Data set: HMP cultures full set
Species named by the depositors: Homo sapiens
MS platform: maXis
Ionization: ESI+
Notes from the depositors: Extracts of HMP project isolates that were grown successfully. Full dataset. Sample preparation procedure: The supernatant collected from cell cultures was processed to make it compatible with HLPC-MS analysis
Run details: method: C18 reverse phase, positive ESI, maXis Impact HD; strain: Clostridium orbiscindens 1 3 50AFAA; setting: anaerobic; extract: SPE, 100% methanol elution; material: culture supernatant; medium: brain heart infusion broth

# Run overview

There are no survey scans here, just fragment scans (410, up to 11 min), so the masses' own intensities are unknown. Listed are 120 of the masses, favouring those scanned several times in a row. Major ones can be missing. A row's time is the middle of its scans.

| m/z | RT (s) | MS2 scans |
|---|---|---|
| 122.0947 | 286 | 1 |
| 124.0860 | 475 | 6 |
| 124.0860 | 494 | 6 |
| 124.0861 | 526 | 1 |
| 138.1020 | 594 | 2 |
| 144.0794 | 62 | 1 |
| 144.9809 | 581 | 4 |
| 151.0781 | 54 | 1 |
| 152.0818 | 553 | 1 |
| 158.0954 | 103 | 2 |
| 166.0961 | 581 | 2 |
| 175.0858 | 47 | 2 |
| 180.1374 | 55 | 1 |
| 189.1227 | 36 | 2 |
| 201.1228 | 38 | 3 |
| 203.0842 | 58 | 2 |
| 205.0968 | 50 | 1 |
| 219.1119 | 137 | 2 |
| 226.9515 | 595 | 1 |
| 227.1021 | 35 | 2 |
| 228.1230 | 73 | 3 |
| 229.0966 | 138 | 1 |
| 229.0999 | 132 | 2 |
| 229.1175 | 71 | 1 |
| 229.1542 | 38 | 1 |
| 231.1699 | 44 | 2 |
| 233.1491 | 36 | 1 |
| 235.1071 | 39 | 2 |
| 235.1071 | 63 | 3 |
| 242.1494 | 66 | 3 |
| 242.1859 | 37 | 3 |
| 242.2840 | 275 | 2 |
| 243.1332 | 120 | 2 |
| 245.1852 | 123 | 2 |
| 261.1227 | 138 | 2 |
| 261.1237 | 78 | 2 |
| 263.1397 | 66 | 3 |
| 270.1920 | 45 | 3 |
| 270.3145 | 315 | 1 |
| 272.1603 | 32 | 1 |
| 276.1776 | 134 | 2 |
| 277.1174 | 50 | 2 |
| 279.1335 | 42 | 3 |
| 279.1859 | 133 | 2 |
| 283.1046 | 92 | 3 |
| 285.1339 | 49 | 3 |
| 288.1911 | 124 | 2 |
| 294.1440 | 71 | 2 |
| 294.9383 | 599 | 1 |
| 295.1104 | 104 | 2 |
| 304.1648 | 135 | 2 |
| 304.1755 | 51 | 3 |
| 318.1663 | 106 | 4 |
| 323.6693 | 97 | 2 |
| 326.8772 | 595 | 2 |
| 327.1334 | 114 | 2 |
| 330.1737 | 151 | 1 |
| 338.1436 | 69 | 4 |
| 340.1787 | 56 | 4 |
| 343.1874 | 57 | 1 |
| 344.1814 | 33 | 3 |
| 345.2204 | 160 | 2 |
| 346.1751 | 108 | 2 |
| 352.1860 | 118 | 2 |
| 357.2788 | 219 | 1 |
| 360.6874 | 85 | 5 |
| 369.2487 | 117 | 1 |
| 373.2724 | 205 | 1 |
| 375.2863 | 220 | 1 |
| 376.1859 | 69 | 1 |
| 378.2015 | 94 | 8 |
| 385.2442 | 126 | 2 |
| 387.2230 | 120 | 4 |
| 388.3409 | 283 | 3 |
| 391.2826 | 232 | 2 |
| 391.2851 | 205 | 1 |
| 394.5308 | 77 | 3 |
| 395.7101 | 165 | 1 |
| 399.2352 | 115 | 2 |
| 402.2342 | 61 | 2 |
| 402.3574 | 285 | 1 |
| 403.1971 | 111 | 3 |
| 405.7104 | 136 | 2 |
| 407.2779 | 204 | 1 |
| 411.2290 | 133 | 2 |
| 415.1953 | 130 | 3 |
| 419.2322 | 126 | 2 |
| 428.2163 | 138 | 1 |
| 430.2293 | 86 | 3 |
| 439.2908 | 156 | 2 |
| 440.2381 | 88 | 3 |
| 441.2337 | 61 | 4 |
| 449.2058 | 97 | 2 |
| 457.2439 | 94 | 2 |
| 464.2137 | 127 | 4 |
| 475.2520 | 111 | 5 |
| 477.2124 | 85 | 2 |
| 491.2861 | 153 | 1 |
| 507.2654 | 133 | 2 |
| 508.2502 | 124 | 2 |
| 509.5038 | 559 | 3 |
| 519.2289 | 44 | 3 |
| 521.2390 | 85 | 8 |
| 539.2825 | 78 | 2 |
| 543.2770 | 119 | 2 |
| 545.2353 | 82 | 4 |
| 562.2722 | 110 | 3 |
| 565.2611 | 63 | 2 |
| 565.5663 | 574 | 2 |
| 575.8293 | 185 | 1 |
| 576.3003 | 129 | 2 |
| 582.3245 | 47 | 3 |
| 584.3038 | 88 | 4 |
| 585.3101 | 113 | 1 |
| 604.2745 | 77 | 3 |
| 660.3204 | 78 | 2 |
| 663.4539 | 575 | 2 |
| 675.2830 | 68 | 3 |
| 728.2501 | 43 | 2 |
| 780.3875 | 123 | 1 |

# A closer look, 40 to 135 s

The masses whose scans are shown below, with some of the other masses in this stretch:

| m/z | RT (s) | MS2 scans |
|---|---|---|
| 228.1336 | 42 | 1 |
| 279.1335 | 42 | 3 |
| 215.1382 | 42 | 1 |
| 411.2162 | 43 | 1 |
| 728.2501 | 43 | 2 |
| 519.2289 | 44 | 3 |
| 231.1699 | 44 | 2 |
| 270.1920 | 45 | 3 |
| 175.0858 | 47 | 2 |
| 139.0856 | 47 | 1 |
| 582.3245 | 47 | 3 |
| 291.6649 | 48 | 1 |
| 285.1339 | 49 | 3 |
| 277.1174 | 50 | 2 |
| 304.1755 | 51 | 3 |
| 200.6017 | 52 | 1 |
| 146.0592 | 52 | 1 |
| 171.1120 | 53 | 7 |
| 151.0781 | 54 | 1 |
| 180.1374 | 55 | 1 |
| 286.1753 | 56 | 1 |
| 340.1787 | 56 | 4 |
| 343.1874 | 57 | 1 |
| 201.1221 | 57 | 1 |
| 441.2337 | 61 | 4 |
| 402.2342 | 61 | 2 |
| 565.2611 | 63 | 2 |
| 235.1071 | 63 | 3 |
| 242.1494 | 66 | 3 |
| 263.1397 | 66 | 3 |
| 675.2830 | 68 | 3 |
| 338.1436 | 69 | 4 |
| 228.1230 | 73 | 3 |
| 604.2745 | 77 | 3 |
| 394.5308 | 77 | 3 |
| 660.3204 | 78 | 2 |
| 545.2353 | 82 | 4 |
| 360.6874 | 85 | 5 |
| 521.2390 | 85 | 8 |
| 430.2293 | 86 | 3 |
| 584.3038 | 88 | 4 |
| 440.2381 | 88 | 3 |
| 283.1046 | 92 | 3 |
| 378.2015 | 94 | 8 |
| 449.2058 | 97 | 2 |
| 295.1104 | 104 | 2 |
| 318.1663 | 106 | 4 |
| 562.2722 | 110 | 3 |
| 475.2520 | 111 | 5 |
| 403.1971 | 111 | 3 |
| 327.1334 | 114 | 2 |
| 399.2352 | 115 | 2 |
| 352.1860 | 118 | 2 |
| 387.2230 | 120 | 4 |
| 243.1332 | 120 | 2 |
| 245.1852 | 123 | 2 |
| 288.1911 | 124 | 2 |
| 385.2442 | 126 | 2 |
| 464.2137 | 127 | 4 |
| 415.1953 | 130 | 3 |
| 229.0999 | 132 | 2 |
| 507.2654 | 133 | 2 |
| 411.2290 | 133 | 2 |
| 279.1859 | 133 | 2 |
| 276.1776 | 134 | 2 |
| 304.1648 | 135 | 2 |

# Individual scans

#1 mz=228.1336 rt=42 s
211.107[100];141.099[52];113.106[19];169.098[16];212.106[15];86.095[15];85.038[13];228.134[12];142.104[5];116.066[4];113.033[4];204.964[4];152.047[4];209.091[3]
Likely formula C10H17N3O3 ([M+H]+, ion C10H18N3O3+). This scan alone may not settle the call. Confidence 0.89.
Assigned peaks: 228.134 C10H18N3O3+ (precursor); 211.107 C10H15N2O3+ loss of NH3; 113.106 C6H13N2+ loss of C4H5NO3; 85.038 C3H5N2O+ loss of C7H13NO2
Structure candidates for C10H17N3O3 [M+H]+, most likely first: 0.27 CC(C)CC1NC(=O)C(CC(N)=O)NC1=O; 0.11 Cordycedipeptide A, CCC(C)C1NC(=O)C(CC(N)=O)NC1=O; 0.62 something else

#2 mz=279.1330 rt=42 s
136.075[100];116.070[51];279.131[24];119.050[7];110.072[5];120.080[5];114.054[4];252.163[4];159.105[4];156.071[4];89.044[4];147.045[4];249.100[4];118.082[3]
Likely tyrosyl-proline, NC(Cc1ccc(O)cc1)C(=O)N1CCCC1C(=O)O or a close isomer (C14H18N2O4, [M+H]+). Confidence 0.75.
Assigned peaks: 279.131 C14H19N2O4+ (precursor); 136.075 C8H10NO+ loss of C6H9NO3; 119.050 C8H7O+ loss of C6H12N2O3; 116.070 C5H10NO2+ loss of C9H9NO2; 114.054 C5H8NO2+ loss of C9H11NO2

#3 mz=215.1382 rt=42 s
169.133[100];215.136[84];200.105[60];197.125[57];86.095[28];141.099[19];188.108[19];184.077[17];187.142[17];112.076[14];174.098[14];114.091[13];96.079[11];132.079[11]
Neutral losses: CO to 187.142, CH2O2 to 169.133, C5H7NO3 to 86.095. Low-mass fragments fit 112.076 C6H10NO+, 86.095 C5H12N+. Commonly read as 86.095 (leucine or isoleucine immonium), though other structures fit.

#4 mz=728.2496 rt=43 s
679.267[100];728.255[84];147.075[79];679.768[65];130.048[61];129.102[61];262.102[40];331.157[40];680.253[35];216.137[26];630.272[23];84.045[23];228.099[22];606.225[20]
Neutral losses: H3PO4 to 630.272. Low-mass fragments fit 147.075 C5H11N2O3+, 84.045 C4H6NO+. Commonly read as 84.045 (glutamate or glutamine fragment), though other structures fit.

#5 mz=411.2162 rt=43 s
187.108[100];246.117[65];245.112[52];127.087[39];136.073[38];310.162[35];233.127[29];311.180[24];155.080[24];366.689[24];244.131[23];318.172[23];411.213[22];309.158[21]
Low-mass fragments fit 127.087 C6H11N2O+.

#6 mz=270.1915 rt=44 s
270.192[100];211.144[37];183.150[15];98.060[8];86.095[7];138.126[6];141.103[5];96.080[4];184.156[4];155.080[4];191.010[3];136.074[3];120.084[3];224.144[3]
Likely formula C12H23N5O2 ([M+H]+, ion C12H24N5O2+). Confidence 0.75.
Assigned peaks: 270.192 C12H24N5O2+ (precursor); 211.144 C11H19N2O2+ loss of CH5N3; 184.156 C8H18N5+ loss of C4H6O2; 183.150 C10H19N2O+ loss of C2H5N3O; 141.103 C7H13N2O+ loss of C5H11N3O; 138.126 C9H16N+ loss of C3H8N4O2; 98.060 C5H8NO+ loss of C7H16N4O; 96.080 C6H10N+ loss of C6H14N4O2
Structure candidates for C12H23N5O2 [M+H]+, most likely first: 0.38 cyclo(L-Leu-Arg), CC(C)CC1NC(=O)C(CCCNC(=N)N)NC1=O; 0.04 CCC(C)C1NC(=O)C(CCCNC(=N)N)NC1=O (in silico); 0.58 something else

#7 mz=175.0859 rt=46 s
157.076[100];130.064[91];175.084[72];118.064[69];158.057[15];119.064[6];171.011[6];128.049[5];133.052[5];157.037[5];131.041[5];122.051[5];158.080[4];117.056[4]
Formula candidates: C10H11N2O+ 0.97. If right, neutral C10H10N2O, [M+H]+. If C10H11N2O+: fragments: 157.076 C10H9N2+, 130.064 C9H8N+, 128.049 C9H6N+, 118.064 C8H8N+. Neutral losses: CH3NO to 130.064.

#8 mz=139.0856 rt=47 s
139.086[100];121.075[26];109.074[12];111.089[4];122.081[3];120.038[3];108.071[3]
Likely formula C7H10N2O ([M+H]+, ion C7H11N2O+). This scan alone may not settle the call. Confidence 0.78.
Assigned peaks: 139.086 C7H11N2O+ (precursor); 121.075 C7H9N2+ loss of H2O
Structure candidates for C7H10N2O [M+H]+, most likely first: 0.05 2-(6-methylpyrazin-2-yl)ethanol, Cc1cncc(CCO)n1; 0.04 (5-cyclopropyl-1H-imidazol-2-yl)methanol, OCc1ncc(C2CC2)[nH]1; 0.03 3-(1H-imidazol-2-yl)but-3-en-1-ol, C=C(CCO)c1ncc[nH]1; 0.03 2-(2-methylidene-1H-pyrazin-3-yl)ethanol, C=C1NC=CN=C1CCO; 0.03 3-(2-methyl-1H-imidazol-5-yl)prop-2-en-1-ol, Cc1ncc(C=CCO)[nH]1; 0.82 something else

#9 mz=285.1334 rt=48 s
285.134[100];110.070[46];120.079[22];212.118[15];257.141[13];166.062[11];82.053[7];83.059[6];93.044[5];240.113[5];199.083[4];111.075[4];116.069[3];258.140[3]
[M+H]+ of C15H16N4O2; a weak lead is CYCLO(-HIS-PHE), O=C1NC(Cc2cnc[nH]2)C(=O)NC1Cc1ccccc1 or something close to it. Confidence 0.58.
Assigned peaks: 285.134 C15H17N4O2+ (precursor); 240.113 C14H14N3O+ loss of CH3NO; 212.118 C13H14N3+ loss of C2H3NO2; 110.070 C5H8N3+ loss of C10H9NO2; 93.044 C5H5N2+ loss of C10H12N2O2

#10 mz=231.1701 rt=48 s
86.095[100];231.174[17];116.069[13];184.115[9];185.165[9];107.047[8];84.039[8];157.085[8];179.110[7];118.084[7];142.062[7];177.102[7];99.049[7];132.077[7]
Likely formula C11H22N2O3 ([M+H]+, ion C11H23N2O3+). Much of the strong signal is not assigned to this ion.

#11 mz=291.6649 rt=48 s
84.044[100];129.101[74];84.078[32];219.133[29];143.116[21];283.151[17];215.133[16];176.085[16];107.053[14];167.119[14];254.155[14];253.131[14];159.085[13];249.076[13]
Low-mass fragments fit 84.044 C4H6NO+. Commonly read as 84.044 (glutamate or glutamine fragment), though other structures fit.

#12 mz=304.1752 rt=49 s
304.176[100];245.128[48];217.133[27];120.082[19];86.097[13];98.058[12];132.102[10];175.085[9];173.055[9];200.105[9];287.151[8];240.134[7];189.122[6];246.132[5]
[M+H]+ of C15H21N5O2; a weak lead is N=C(N)NCCCC1NC(=O)C(Cc2ccccc2)NC1=O or something close to it. Confidence 0.54.
Assigned peaks: 304.176 C15H22N5O2+ (precursor); 287.151 C15H19N4O2+ loss of NH3; 245.128 C14H17N2O2+ loss of CH5N3; 217.133 C13H17N2O+ loss of C2H5N3O; 132.102 C6H14NO2+ loss of C9H8N4; 86.097 C5H12N+

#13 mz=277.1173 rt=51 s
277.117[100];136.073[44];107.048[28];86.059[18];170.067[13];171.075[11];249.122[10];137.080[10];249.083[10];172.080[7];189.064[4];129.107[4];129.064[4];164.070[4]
Likely formula C14H16N2O4 ([M+H]+, ion C14H17N2O4+). Confidence 0.85.
Assigned peaks: 277.117 C14H17N2O4+ (precursor); 249.122 C13H17N2O3+ loss of CO; 189.064 C10H9N2O2+ loss of C4H8O2; 171.075 C7H11N2O3+ loss of C7H6O; 164.070 C9H10NO2+ loss of C5H7NO2; 107.048 C7H7O+ loss of C7H10N2O3; 86.059 C4H8NO+ loss of C10H9NO3
Structure candidates for C14H16N2O4 [M+H]+, most likely first: 0.38 cyclo(3-Hydroxy-Pro-Tyr), O=C1NC(Cc2ccc(O)cc2)C(=O)N2CC(O)CC12; 0.62 something else

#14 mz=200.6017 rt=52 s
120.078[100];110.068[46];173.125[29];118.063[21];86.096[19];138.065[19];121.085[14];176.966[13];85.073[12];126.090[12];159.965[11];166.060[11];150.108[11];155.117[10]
No annotation.

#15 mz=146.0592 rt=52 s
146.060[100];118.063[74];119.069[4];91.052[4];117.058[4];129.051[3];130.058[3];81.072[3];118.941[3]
Best ion formula, uncertain: C9H8NO+. This scan alone may not settle the call.

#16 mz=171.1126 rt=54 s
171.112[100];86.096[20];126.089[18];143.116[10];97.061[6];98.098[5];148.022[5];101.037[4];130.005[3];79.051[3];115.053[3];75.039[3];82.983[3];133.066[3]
Likely formula C8H14N2O2 ([M+H]+, ion C8H15N2O2+).

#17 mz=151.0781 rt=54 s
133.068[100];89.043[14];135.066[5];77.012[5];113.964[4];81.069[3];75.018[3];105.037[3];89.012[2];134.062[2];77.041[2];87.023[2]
Best ion formula, uncertain: C6H15O2S+. Confidence 0.56.
Assigned peaks: 133.068 C6H13OS+ loss of H2O; 89.043 C4H9S+ loss of C2H6O2

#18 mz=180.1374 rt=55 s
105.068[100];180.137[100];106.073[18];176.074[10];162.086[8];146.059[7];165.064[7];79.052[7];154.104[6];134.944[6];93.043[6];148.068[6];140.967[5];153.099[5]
Best ion formula, uncertain: C11H18NO+. Confidence 0.64.
Assigned peaks: 180.137 C11H18NO+ (precursor); 105.068 C8H9+ loss of C3H9NO

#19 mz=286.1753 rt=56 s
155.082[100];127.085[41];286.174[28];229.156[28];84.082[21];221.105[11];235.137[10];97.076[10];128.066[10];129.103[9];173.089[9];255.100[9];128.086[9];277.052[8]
Likely formula C13H23N3O4 ([M+H]+, ion C13H24N3O4+). This scan alone may not settle the call. Confidence 0.80.
Assigned peaks: 286.174 C13H24N3O4+ (precursor); 229.156 C11H21N2O3+ loss of C2H3NO; 221.105 C12H15NO3+•; 155.082 C7H11N2O2+ loss of C6H13NO2; 127.085 C6H11N2O+ loss of C7H13NO3; 97.076 C5H9N2+ loss of C8H15NO4
Structure candidates for C13H23N3O4 [M+H]+, most likely first: 0.16 Gly-Pro-Ile, CCC(C)C(NC(=O)C1CCCN1C(=O)CN)C(=O)O; 0.11 Gly-Pro-Leu, CC(C)CC(NC(=O)C1CCCN1C(=O)CN)C(=O)O; 0.73 something else

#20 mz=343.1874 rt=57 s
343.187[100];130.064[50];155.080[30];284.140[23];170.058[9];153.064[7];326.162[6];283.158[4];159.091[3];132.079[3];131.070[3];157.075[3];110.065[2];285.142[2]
[M+H]+ of C17H22N6O2; a weak lead is NC(N)=NCCCC1NC(=O)C(Cc2c[nH]c3ccccc23)NC1=O or something close to it. Confidence 0.53.
Assigned peaks: 343.187 C17H23N6O2+ (precursor); 326.162 C17H20N5O2+ loss of NH3; 284.140 C16H18N3O2+ loss of CH5N3; 159.091 C10H11N2+ loss of C7H12N4O2; 157.075 C10H9N2+ loss of C7H14N4O2; 155.080 C7H11N2O2+ loss of C10H12N4; 153.064 C5H7N5O+•; 132.079 C9H10N+; 130.064 C9H8N+

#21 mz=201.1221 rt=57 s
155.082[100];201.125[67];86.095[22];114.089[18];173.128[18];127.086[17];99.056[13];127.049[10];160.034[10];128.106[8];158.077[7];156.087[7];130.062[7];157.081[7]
Formula candidates: C9H17N2O3+ 0.69. If right, neutral C9H16N2O3, [M+H]+. If C9H17N2O3+: fragment formulas: 173.128 C8H17N2O2+, 155.082 C7H11N2O2+, 128.106 C7H14NO+, 127.086 C6H11N2O+, 127.049 C5H7N2O2+, 99.056 C4H7N2O+, 86.095 C5H12N+.

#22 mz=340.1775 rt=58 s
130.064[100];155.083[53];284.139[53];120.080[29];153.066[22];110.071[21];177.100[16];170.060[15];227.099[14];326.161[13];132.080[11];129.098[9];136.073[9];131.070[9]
Tentatively Alogliptin, Cn1c(=O)cc(N2CCCC(N)C2)n(Cc2ccccc2C#N)c1=O (C18H21N5O2, [M+H]+). This scan alone may not settle the call. Confidence 0.51.
Assigned peaks: 326.161 C17H20N5O2+ loss of CH2; 284.139 C16H18N3O2+ loss of C2H4N2; 177.100 C8H11N5+•; 170.060 C11H8NO+ loss of C7H14N4O; 153.066 C7H9N2O2+ loss of C11H13N3; 132.080 C9H10N+; 130.064 C9H8N+; 110.071 C5H8N3+
Structure candidates for C18H21N5O2 [M+H]+, most likely first: 0.51 Alogliptin, Cn1c(=O)cc(N2CCCC(N)C2)n(Cc2ccccc2C#N)c1=O; 0.49 something else

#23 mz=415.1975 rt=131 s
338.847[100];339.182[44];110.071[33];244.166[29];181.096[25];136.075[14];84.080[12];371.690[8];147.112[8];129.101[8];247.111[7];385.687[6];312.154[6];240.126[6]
Likely formula C21H26N4O5 ([M+H]+, ion C21H27N4O5+). This scan alone may not settle the call. Confidence 0.75.
Assigned peaks: 339.182 C19H23N4O2+ loss of C2H4O3; 312.154 C14H22N3O5+ loss of C7H5N; 247.111 C18H15O+ loss of C3H12N4O4; 244.166 C11H22N3O3+ loss of C10H5NO2; 181.096 C9H13N2O2+; 147.112 C6H15N2O2+; 136.075 C8H10NO+; 129.101 C6H13N2O+; 110.071 C5H8N3+; 84.080 C5H10N+

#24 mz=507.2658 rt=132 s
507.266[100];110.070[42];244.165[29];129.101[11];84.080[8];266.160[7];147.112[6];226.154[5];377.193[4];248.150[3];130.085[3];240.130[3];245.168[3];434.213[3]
Low-mass fragments fit 147.112 C6H15N2O2+, 84.080 C5H10N+. Commonly read as 84.080 (lysine or pipecolate immonium), though other structures fit.

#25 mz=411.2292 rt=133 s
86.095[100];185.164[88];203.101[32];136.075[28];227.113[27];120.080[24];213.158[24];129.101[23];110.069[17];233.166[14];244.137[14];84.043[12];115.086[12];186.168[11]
Low-mass fragments fit 115.086 C5H11N2O+, 86.095 C5H12N+. Commonly read as 86.095 (leucine or isoleucine immonium), though other structures fit.

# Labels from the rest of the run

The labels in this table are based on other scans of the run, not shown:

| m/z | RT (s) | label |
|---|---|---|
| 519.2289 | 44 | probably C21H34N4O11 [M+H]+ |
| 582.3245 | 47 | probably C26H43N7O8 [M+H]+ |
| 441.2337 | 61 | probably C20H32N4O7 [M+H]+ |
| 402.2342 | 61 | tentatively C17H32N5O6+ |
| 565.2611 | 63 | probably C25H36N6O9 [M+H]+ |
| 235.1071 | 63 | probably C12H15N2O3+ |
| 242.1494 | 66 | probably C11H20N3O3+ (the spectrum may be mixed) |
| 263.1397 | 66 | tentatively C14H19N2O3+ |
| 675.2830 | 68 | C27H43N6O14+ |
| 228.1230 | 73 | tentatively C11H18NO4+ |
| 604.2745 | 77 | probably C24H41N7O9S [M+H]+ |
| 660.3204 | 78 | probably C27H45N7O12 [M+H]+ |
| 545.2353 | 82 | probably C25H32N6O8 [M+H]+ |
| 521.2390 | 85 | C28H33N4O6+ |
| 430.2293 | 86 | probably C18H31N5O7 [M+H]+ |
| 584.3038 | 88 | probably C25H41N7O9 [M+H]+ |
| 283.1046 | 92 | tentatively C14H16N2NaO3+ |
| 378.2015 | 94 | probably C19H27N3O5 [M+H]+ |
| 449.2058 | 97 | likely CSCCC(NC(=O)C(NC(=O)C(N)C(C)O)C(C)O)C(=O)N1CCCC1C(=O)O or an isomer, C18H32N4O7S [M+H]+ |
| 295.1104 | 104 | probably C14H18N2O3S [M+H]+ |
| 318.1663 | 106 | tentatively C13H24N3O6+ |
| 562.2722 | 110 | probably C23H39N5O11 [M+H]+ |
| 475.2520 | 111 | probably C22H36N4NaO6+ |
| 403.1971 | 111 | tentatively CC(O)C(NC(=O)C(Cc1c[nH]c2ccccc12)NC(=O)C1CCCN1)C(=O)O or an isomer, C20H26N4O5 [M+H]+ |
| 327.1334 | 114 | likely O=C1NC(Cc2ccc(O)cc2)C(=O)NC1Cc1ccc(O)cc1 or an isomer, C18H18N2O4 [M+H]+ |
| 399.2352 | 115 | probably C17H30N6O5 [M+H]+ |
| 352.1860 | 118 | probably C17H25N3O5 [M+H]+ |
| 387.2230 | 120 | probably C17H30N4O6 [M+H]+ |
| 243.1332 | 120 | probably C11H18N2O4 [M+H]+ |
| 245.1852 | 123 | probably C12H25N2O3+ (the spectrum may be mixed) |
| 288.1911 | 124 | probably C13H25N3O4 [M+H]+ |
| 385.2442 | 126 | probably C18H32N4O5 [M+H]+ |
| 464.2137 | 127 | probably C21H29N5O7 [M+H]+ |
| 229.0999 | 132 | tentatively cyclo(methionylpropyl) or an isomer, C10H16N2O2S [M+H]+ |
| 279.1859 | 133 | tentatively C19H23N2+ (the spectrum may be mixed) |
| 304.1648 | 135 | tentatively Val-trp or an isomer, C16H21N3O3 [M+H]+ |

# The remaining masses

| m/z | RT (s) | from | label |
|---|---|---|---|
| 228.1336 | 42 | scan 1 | probably C10H17N3O3 [M+H]+ |
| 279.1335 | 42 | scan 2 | likely tyrosyl-proline or an isomer, C14H18N2O4 [M+H]+ |
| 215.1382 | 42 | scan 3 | not assigned |
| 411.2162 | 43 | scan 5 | not assigned |
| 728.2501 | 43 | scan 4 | not assigned |
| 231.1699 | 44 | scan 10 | probably C11H22N2O3 [M+H]+ (the spectrum may be mixed) |
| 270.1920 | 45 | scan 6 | probably C12H23N5O2 [M+H]+ |
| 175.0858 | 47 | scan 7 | not assigned |
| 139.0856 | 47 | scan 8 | probably C7H10N2O [M+H]+ |
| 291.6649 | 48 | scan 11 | not assigned |
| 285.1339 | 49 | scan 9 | tentatively CYCLO(-HIS-PHE) or an isomer, C15H16N4O2 [M+H]+ |
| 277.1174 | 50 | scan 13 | probably C14H16N2O4 [M+H]+ |
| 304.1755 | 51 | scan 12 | tentatively N=C(N)NCCCC1NC(=O)C(Cc2ccccc2)NC1=O or an isomer, C15H21N5O2 [M+H]+ |
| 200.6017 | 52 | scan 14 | not assigned |
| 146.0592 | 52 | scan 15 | tentatively C9H8NO+ |
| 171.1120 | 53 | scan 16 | probably C8H14N2O2 [M+H]+ |
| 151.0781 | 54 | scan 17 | tentatively C6H15O2S+ |
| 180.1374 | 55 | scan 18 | tentatively C11H18NO+ |
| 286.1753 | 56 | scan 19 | probably C13H23N3O4 [M+H]+ |
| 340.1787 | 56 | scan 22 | tentatively Alogliptin, C18H21N5O2 [M+H]+ |
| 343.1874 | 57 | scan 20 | tentatively NC(N)=NCCCC1NC(=O)C(Cc2c[nH]c3ccccc23)NC1=O or an isomer, C17H22N6O2 [M+H]+ |
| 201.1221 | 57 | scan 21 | not assigned |
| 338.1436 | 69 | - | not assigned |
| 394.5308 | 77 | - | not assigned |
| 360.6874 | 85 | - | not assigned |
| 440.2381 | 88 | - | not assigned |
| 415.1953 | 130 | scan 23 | probably C21H26N4O5 [M+H]+ |
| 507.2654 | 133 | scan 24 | not assigned |
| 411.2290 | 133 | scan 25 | not assigned |
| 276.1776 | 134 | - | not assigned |